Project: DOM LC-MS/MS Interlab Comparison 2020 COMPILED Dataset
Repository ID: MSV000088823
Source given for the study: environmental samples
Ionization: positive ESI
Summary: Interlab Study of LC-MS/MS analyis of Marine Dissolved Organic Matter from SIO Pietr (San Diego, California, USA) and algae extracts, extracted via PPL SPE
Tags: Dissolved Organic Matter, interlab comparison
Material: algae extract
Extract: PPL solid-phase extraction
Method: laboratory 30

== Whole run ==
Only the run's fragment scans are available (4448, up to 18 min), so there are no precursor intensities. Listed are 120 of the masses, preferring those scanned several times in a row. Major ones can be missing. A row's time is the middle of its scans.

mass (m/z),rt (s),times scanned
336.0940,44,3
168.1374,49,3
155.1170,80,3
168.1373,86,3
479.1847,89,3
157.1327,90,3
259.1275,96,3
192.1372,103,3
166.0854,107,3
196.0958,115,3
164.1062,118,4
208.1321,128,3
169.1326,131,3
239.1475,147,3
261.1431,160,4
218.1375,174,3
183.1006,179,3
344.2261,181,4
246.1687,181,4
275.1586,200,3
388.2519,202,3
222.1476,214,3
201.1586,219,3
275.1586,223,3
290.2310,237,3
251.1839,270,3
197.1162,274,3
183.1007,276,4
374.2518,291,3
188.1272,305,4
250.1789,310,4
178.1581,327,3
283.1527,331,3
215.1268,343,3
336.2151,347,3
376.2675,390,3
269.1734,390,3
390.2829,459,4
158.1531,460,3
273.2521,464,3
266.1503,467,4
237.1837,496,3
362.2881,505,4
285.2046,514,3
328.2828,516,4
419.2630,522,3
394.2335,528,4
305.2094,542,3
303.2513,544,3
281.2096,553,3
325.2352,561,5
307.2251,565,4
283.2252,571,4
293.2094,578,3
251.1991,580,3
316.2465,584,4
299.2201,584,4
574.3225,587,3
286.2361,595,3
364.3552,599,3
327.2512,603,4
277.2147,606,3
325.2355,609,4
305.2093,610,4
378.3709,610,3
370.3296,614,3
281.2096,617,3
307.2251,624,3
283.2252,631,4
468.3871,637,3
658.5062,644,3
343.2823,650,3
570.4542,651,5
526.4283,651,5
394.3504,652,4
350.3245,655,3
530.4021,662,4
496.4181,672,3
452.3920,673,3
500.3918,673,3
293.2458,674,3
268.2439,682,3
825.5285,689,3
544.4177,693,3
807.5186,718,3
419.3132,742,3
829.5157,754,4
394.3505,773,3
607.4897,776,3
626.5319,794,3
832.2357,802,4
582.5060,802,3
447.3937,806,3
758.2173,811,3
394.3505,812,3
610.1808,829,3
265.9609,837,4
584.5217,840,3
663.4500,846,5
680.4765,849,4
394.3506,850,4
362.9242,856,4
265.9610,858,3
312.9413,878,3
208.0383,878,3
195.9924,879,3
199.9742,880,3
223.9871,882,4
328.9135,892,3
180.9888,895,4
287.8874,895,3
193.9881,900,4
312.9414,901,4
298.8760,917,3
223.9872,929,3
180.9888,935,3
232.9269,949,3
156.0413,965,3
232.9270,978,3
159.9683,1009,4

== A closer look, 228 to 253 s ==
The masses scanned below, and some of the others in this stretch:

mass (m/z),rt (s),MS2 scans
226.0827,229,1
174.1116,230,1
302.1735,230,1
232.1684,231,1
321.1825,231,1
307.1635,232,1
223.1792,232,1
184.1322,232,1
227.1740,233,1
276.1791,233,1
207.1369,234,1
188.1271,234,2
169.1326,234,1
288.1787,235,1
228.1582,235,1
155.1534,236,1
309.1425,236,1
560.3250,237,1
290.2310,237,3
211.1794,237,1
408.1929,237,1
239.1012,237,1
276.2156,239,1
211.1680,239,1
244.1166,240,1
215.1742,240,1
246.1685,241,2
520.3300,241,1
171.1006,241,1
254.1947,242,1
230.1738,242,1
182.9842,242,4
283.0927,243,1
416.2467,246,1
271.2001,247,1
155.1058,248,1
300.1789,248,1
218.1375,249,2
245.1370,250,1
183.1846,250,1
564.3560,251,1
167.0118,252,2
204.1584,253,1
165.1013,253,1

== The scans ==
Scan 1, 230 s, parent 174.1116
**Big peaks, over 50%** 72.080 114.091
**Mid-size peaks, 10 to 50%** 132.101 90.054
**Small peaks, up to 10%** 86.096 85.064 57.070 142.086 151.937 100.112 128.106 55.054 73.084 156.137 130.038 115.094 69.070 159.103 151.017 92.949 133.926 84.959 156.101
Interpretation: Likely formula C8H15NO3 ([M+H]+, ion C8H16NO3+). Class: Carboxylic acids and derivatives.
Peak formulas, by exact mass:
- m/z 57.070 C4H9+
- m/z 72.080 C4H10N+
- m/z 85.064 C5H9O+
- m/z 86.096 C5H12N+
- m/z 90.054 C3H8NO2+
- m/z 114.091 C6H12NO+
- m/z 132.101 C6H14NO2+
- m/z 142.086 C7H12NO2+

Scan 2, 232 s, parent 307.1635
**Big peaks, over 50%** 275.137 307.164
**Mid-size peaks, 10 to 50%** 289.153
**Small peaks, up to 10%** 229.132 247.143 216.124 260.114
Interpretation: Likely formula C16H22N2O4 ([M+H]+, ion C16H23N2O4+).
Peak formulas, by exact mass:
- m/z 229.132 C14H17N2O+
- m/z 275.137 C15H19N2O3+
- m/z 289.153 C16H21N2O3+
- m/z 307.164 precursor

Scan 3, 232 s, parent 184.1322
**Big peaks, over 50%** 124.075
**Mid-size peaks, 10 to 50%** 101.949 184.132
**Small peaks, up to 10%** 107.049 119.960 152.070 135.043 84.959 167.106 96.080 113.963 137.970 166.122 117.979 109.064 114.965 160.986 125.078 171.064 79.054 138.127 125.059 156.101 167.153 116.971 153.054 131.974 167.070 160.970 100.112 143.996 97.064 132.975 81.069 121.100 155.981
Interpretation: The ion is C10H18NO2+.
Peak formulas, by exact mass:
- m/z 96.080 C6H10N+
- m/z 107.049 C7H7O+
- m/z 124.075 C7H10NO+
- m/z 167.106 C10H15O2+
- m/z 184.132 precursor

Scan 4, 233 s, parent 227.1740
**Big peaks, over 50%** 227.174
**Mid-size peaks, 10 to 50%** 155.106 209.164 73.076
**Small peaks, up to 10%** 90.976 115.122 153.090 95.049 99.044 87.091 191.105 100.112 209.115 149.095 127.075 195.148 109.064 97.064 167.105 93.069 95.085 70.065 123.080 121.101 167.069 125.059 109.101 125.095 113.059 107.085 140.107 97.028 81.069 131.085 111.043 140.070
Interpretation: Ion formula probably C12H23N2O2+.
Peak formulas, by exact mass:
- m/z 70.065 C4H8N+
- m/z 73.076 C3H9N2+
- m/z 81.069 C6H9+
- m/z 87.091 C4H11N2+
- m/z 93.069 C7H9+
- m/z 95.049 C6H7O+
- m/z 95.085 C7H11+
- m/z 97.028 C5H5O2+
- m/z 97.064 C6H9O+
- m/z 99.044 C5H7O2+
- m/z 100.112 C6H14N+
- m/z 107.085 C8H11+
- m/z 109.064 C7H9O+
- m/z 109.101 C8H13+
- m/z 111.043 C6H7O2+
- m/z 113.059 C6H9O2+
- m/z 115.122 C6H15N2+
- m/z 121.101 C9H13+
- m/z 123.080 C8H11O+
- m/z 125.059 C7H9O2+
- m/z 125.095 C8H13O+
- m/z 127.075 C7H11O2+
- m/z 131.085 C10H11+
- m/z 140.070 C7H10NO2+
- m/z 140.107 C8H14NO+
- m/z 149.095 C10H13O+
- m/z 153.090 C9H13O2+
- m/z 155.106 C9H15O2+
- m/z 167.105 C10H15O2+
- m/z 195.148 C11H19N2O+
- m/z 209.164 C12H21N2O+
- m/z 227.174 precursor

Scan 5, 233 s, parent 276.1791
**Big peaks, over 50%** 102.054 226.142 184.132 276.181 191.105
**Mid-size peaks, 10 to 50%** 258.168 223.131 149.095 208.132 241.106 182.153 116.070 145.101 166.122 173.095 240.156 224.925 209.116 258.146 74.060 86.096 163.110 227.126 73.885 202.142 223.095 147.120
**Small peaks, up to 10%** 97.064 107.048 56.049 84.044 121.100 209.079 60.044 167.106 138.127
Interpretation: Likely formula C13H25NO5 ([M+H]+, ion C13H26NO5+).
Peak formulas, by exact mass:
- m/z 56.049 C3H6N+
- m/z 60.044 C2H6NO+
- m/z 74.060 C3H8NO+
- m/z 84.044 C4H6NO+
- m/z 86.096 C5H12N+
- m/z 97.064 C6H9O+
- m/z 102.054 C4H8NO2+
- m/z 107.048 C7H7O+
- m/z 116.070 C5H10NO2+
- m/z 121.100 C9H13+
- m/z 138.127 C9H16N+
- m/z 145.101 C11H13+
- m/z 149.095 C10H13O+
- m/z 163.110 C11H15O+
- m/z 166.122 C10H16NO+
- m/z 167.106 C10H15O2+
- m/z 173.095 C12H13O+
- m/z 182.153 C11H20NO+
- m/z 184.132 C10H18NO2+
- m/z 191.105 C12H15O2+
- m/z 202.142 C10H20NO3+
- m/z 208.132 C12H18NO2+
- m/z 209.116 C12H17O3+
- m/z 223.131 C13H19O3+
- m/z 226.142 C12H20NO3+
- m/z 227.126 C12H19O4+
- m/z 258.168 C13H24NO4+
- m/z 276.181 precursor

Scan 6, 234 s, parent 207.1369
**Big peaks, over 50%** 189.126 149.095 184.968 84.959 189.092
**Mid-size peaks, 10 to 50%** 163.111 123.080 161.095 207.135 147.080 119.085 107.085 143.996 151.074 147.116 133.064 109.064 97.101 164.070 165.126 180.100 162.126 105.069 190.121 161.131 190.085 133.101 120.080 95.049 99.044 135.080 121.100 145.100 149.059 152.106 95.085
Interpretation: Precursor loses H2O to 189.126, C2H6O to 161.095, C4H8 to 151.074, C2H4O2 to 147.116. Small ions: 163.111 C11H15O+, 162.126 C11H16N+, 161.131 C12H17+, 152.106 C9H14NO+, 151.074 C9H11O2+, 149.095 C10H13O+, 147.116 C11H15+, 145.100 C11H13+, 135.080 C9H11O+, 133.101 C10H13+, 123.080 C8H11O+, 121.100 C9H13+, 119.085 C9H11+, 109.064 C7H9O+, 107.085 C8H11+, 105.069 C8H9+, 99.044 C5H7O2+, 97.101 C7H13+, 95.085 C7H11+, 95.049 C6H7O+.

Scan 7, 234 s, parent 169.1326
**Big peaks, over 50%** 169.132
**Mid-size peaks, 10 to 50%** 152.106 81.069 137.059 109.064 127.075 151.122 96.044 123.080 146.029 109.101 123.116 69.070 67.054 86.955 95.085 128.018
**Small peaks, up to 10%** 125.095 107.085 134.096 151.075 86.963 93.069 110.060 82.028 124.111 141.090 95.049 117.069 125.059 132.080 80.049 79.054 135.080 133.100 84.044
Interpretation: Likely formula C9H16N2O ([M+H]+, ion C9H17N2O+).
Peak formulas, by exact mass:
- m/z 67.054 C5H7+
- m/z 69.070 C5H9+
- m/z 79.054 C6H7+
- m/z 80.049 C5H6N+
- m/z 81.069 C6H9+
- m/z 82.028 C4H4NO+
- m/z 84.044 C4H6NO+
- m/z 93.069 C7H9+
- m/z 95.049 C6H7O+
- m/z 95.085 C7H11+
- m/z 96.044 C5H6NO+
- m/z 107.085 C8H11+
- m/z 109.064 C7H9O+
- m/z 109.101 C8H13+
- m/z 110.060 C6H8NO+
- m/z 123.080 C8H11O+
- m/z 124.111 C8H14N+
- m/z 125.095 C8H13O+
- m/z 134.096 C9H12N+
- m/z 151.122 C9H15N2+
- m/z 152.106 C9H14NO+
- m/z 169.132 precursor

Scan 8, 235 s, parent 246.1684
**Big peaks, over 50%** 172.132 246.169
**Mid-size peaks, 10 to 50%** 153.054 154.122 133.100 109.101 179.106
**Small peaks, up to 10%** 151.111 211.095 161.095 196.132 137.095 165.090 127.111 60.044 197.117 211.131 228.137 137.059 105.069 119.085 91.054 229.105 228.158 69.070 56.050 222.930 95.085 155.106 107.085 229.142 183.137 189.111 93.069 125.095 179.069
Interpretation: The ion is C12H24NO4+.
Peak formulas, by exact mass:
- m/z 109.101 C8H13+
- m/z 133.100 C10H13+
- m/z 151.111 C10H15O+
- m/z 154.122 C9H16NO+
- m/z 161.095 C11H13O+
- m/z 172.132 C9H18NO2+
- m/z 179.106 C11H15O2+
- m/z 196.132 C11H18NO2+
- m/z 246.169 precursor

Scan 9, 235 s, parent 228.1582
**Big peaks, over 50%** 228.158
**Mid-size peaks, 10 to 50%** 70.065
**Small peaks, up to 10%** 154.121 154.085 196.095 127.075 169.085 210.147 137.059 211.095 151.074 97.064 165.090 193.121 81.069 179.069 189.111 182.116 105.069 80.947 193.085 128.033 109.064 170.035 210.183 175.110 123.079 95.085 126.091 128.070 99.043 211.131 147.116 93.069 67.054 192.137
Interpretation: The ion is C12H22NO3+.
Peak formulas, by exact mass:
- m/z 67.054 C5H7+
- m/z 70.065 C4H8N+
- m/z 81.069 C6H9+
- m/z 93.069 C7H9+
- m/z 95.085 C7H11+
- m/z 97.064 C6H9O+
- m/z 99.043 C5H7O2+
- m/z 105.069 C8H9+
- m/z 109.064 C7H9O+
- m/z 123.079 C8H11O+
- m/z 126.091 C7H12NO+
- m/z 127.075 C7H11O2+
- m/z 128.033 C5H6NO3+
- m/z 128.070 C6H10NO2+
- m/z 147.116 C11H15+
- m/z 151.074 C9H11O2+
- m/z 154.085 C8H12NO2+
- m/z 154.121 C9H16NO+
- m/z 165.090 C10H13O2+
- m/z 169.085 C9H13O3+
- m/z 175.110 C12H15O+
- m/z 182.116 C10H16NO2+
- m/z 192.137 C12H18NO+
- m/z 193.121 C12H17O2+
- m/z 210.147 C12H20NO2+
- m/z 211.131 C12H19O3+
- m/z 228.158 precursor

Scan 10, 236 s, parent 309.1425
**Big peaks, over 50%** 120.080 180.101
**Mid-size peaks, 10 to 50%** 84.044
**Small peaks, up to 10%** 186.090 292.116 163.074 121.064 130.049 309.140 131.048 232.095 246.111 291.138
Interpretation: Likely formula C15H20N2O5 ([M+H]+, ion C15H21N2O5+). Class: Carboxylic acids and derivatives.
Structure candidates for C15H20N2O5 [M+H]+, most likely first:
- COC(=O)C(Cc1ccccc1)NC(=O)CCC(N)C(=O)O (in silico), p=0.23
- other, p=0.77
Peak formulas, by exact mass:
- m/z 84.044 C4H6NO+
- m/z 120.080 C8H10N+
- m/z 121.064 C8H9O+
- m/z 130.049 C5H8NO3+
- m/z 163.074 C10H11O2+
- m/z 180.101 C10H14NO2+
- m/z 186.090 C12H12NO+
- m/z 292.116 C15H18NO5+
- m/z 309.140 precursor

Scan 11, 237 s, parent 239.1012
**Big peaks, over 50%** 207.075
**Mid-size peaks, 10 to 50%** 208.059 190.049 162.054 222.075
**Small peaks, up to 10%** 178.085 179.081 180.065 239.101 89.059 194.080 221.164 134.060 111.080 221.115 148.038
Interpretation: The ion is C11H15N2O4+.
Peak formulas, by exact mass:
- m/z 162.054 C9H8NO2+
- m/z 178.085 C10H12NO2+
- m/z 179.081 C9H11N2O2+
- m/z 190.049 C10H8NO3+
- m/z 207.075 C10H11N2O3+
- m/z 208.059 C10H10NO4+
- m/z 222.075 C11H12NO4+
- m/z 239.101 precursor

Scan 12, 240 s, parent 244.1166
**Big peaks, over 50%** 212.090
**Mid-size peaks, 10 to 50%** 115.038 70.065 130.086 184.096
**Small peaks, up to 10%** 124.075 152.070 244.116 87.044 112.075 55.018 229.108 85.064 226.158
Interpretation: Likely formula C11H17NO5 ([M+H]+, ion C11H18NO5+). Class: Carboxylic acids and derivatives.
Structure candidates for C11H17NO5 [M+H]+, most likely first:
- methyl 1-(4-methoxy-4-oxobutanoyl)pyrrolidine-2-carboxylate, COC(=O)CCC(=O)N1CCCC1C(=O)OC, p=0.25
- other, p=0.75
Peak formulas, by exact mass:
- m/z 70.065 C4H8N+
- m/z 115.038 C5H7O3+
- m/z 124.075 C7H10NO+
- m/z 130.086 C6H12NO2+
- m/z 152.070 C8H10NO2+
- m/z 184.096 C9H14NO3+
- m/z 212.090 C10H14NO4+
- m/z 244.116 precursor

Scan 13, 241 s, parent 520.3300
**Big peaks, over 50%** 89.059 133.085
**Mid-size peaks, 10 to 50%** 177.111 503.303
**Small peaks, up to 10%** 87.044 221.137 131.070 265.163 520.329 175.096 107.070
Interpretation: Level 2: undecaethylene glycol | C22H46O12 | [M+NH4]+ | OCCOCCOCCOCCOCCOCCOCCOCCOCCOCCOCCO Regioisomers cannot be ruled out by MS2. Compound class: Organic oxygen compounds / Organooxygen compounds.
Peak formulas, by exact mass:
- m/z 87.044 C4H7O2+
- m/z 89.059 C4H9O2+ (*CCOCCO)
- m/z 131.070 C6H11O3+
- m/z 133.085 C6H13O3+ (*CCOCCOCCO)
- m/z 175.096 C8H15O4+
- m/z 177.111 C8H17O4+ (*CCOCCOCCOCCO)
- m/z 221.137 C10H21O5+ (*CCOCCOCCOCCOCCO)
- m/z 503.303 C22H47O12+
- m/z 520.329 precursor

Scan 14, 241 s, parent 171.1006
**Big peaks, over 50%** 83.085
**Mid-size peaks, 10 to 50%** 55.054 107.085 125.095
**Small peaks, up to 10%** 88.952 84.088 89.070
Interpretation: The ion is C9H15O3+.
Peak formulas, by exact mass:
- m/z 55.054 C4H7+
- m/z 83.085 C6H11+
- m/z 107.085 C8H11+
- m/z 125.095 C8H13O+

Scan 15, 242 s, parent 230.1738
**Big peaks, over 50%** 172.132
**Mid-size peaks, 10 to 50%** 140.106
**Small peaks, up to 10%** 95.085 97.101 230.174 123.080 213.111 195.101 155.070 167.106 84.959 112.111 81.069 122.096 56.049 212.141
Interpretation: Likely formula C12H23NO3 ([M+H]+, ion C12H24NO3+).
Peak formulas, by exact mass:
- m/z 95.085 C7H11+
- m/z 97.101 C7H13+
- m/z 140.106 C8H14NO+
- m/z 172.132 C9H18NO2+
- m/z 230.174 precursor

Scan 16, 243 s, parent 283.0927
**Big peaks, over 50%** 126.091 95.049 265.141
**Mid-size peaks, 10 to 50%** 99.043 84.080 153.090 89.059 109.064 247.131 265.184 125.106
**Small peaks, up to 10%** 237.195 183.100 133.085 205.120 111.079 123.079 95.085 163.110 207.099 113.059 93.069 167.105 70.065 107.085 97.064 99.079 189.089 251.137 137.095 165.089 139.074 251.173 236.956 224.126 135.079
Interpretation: Small ions: 137.095 C9H13O+, 133.085 C6H13O3+, 126.091 C7H12NO+, 125.106 C7H13N2+, 113.059 C6H9O2+, 111.079 C7H11O+, 109.064 C7H9O+, 107.085 C8H11+, 99.079 C6H11O+, 99.043 C5H7O2+, 97.064 C6H9O+, 95.085 C7H11+, 95.049 C6H7O+, 93.069 C7H9+, 89.059 C4H9O2+, 84.080 C5H10N+, 70.065 C4H8N+. Possible markers: 89.059 (polyethylene glycol unit), 84.080 (lysine or pipecolate immonium).

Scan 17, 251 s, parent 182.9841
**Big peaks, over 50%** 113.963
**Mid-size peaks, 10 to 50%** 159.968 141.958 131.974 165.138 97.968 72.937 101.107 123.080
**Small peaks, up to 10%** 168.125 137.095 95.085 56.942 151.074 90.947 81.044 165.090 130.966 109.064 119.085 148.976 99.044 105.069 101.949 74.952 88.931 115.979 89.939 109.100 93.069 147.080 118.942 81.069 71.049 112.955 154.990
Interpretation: Reads as inorganic or metal-containing ion.

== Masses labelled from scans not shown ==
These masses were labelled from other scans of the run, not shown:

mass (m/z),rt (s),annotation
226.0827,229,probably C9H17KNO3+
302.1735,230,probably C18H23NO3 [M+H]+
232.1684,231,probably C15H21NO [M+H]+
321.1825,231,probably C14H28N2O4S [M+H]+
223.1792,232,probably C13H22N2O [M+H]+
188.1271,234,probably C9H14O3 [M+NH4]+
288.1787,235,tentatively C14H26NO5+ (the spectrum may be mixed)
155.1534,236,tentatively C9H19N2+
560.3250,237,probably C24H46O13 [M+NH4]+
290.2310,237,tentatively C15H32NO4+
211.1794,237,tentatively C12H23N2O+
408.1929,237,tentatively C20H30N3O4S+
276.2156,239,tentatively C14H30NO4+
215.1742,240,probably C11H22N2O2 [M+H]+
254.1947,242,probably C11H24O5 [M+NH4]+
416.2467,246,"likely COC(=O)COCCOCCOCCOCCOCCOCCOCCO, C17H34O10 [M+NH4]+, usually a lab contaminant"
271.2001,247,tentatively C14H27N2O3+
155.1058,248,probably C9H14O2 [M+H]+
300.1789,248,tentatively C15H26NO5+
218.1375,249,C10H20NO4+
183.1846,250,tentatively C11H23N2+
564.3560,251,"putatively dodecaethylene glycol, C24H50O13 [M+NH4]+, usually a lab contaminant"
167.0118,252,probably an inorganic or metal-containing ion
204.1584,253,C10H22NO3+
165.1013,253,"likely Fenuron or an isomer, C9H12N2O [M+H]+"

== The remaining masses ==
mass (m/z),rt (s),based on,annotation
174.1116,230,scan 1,probably C8H15NO3 [M+H]+
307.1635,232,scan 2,probably C16H22N2O4 [M+H]+
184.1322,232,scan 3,C10H18NO2+
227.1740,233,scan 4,tentatively C12H23N2O2+
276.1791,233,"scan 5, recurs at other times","probably C13H25NO5 [M+H]+ (perhaps background, or a peak's tail)"
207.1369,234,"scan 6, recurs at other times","no label (perhaps background, or a peak's tail)"
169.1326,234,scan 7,probably C9H16N2O [M+H]+
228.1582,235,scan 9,C12H22NO3+
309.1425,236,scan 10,probably C15H20N2O5 [M+H]+
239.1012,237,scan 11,C11H15N2O4+
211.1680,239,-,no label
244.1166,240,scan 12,probably C11H17NO5 [M+H]+
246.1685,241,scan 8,C12H24NO4+
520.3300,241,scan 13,"putatively undecaethylene glycol, C22H46O12 [M+NH4]+, usually a lab contaminant"
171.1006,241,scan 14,C9H15O3+
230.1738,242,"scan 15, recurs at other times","probably C12H23NO3 [M+H]+ (perhaps background, or a peak's tail)"
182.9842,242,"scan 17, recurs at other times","probably an inorganic or metal-containing ion (perhaps background, or a peak's tail)"
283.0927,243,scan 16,no label
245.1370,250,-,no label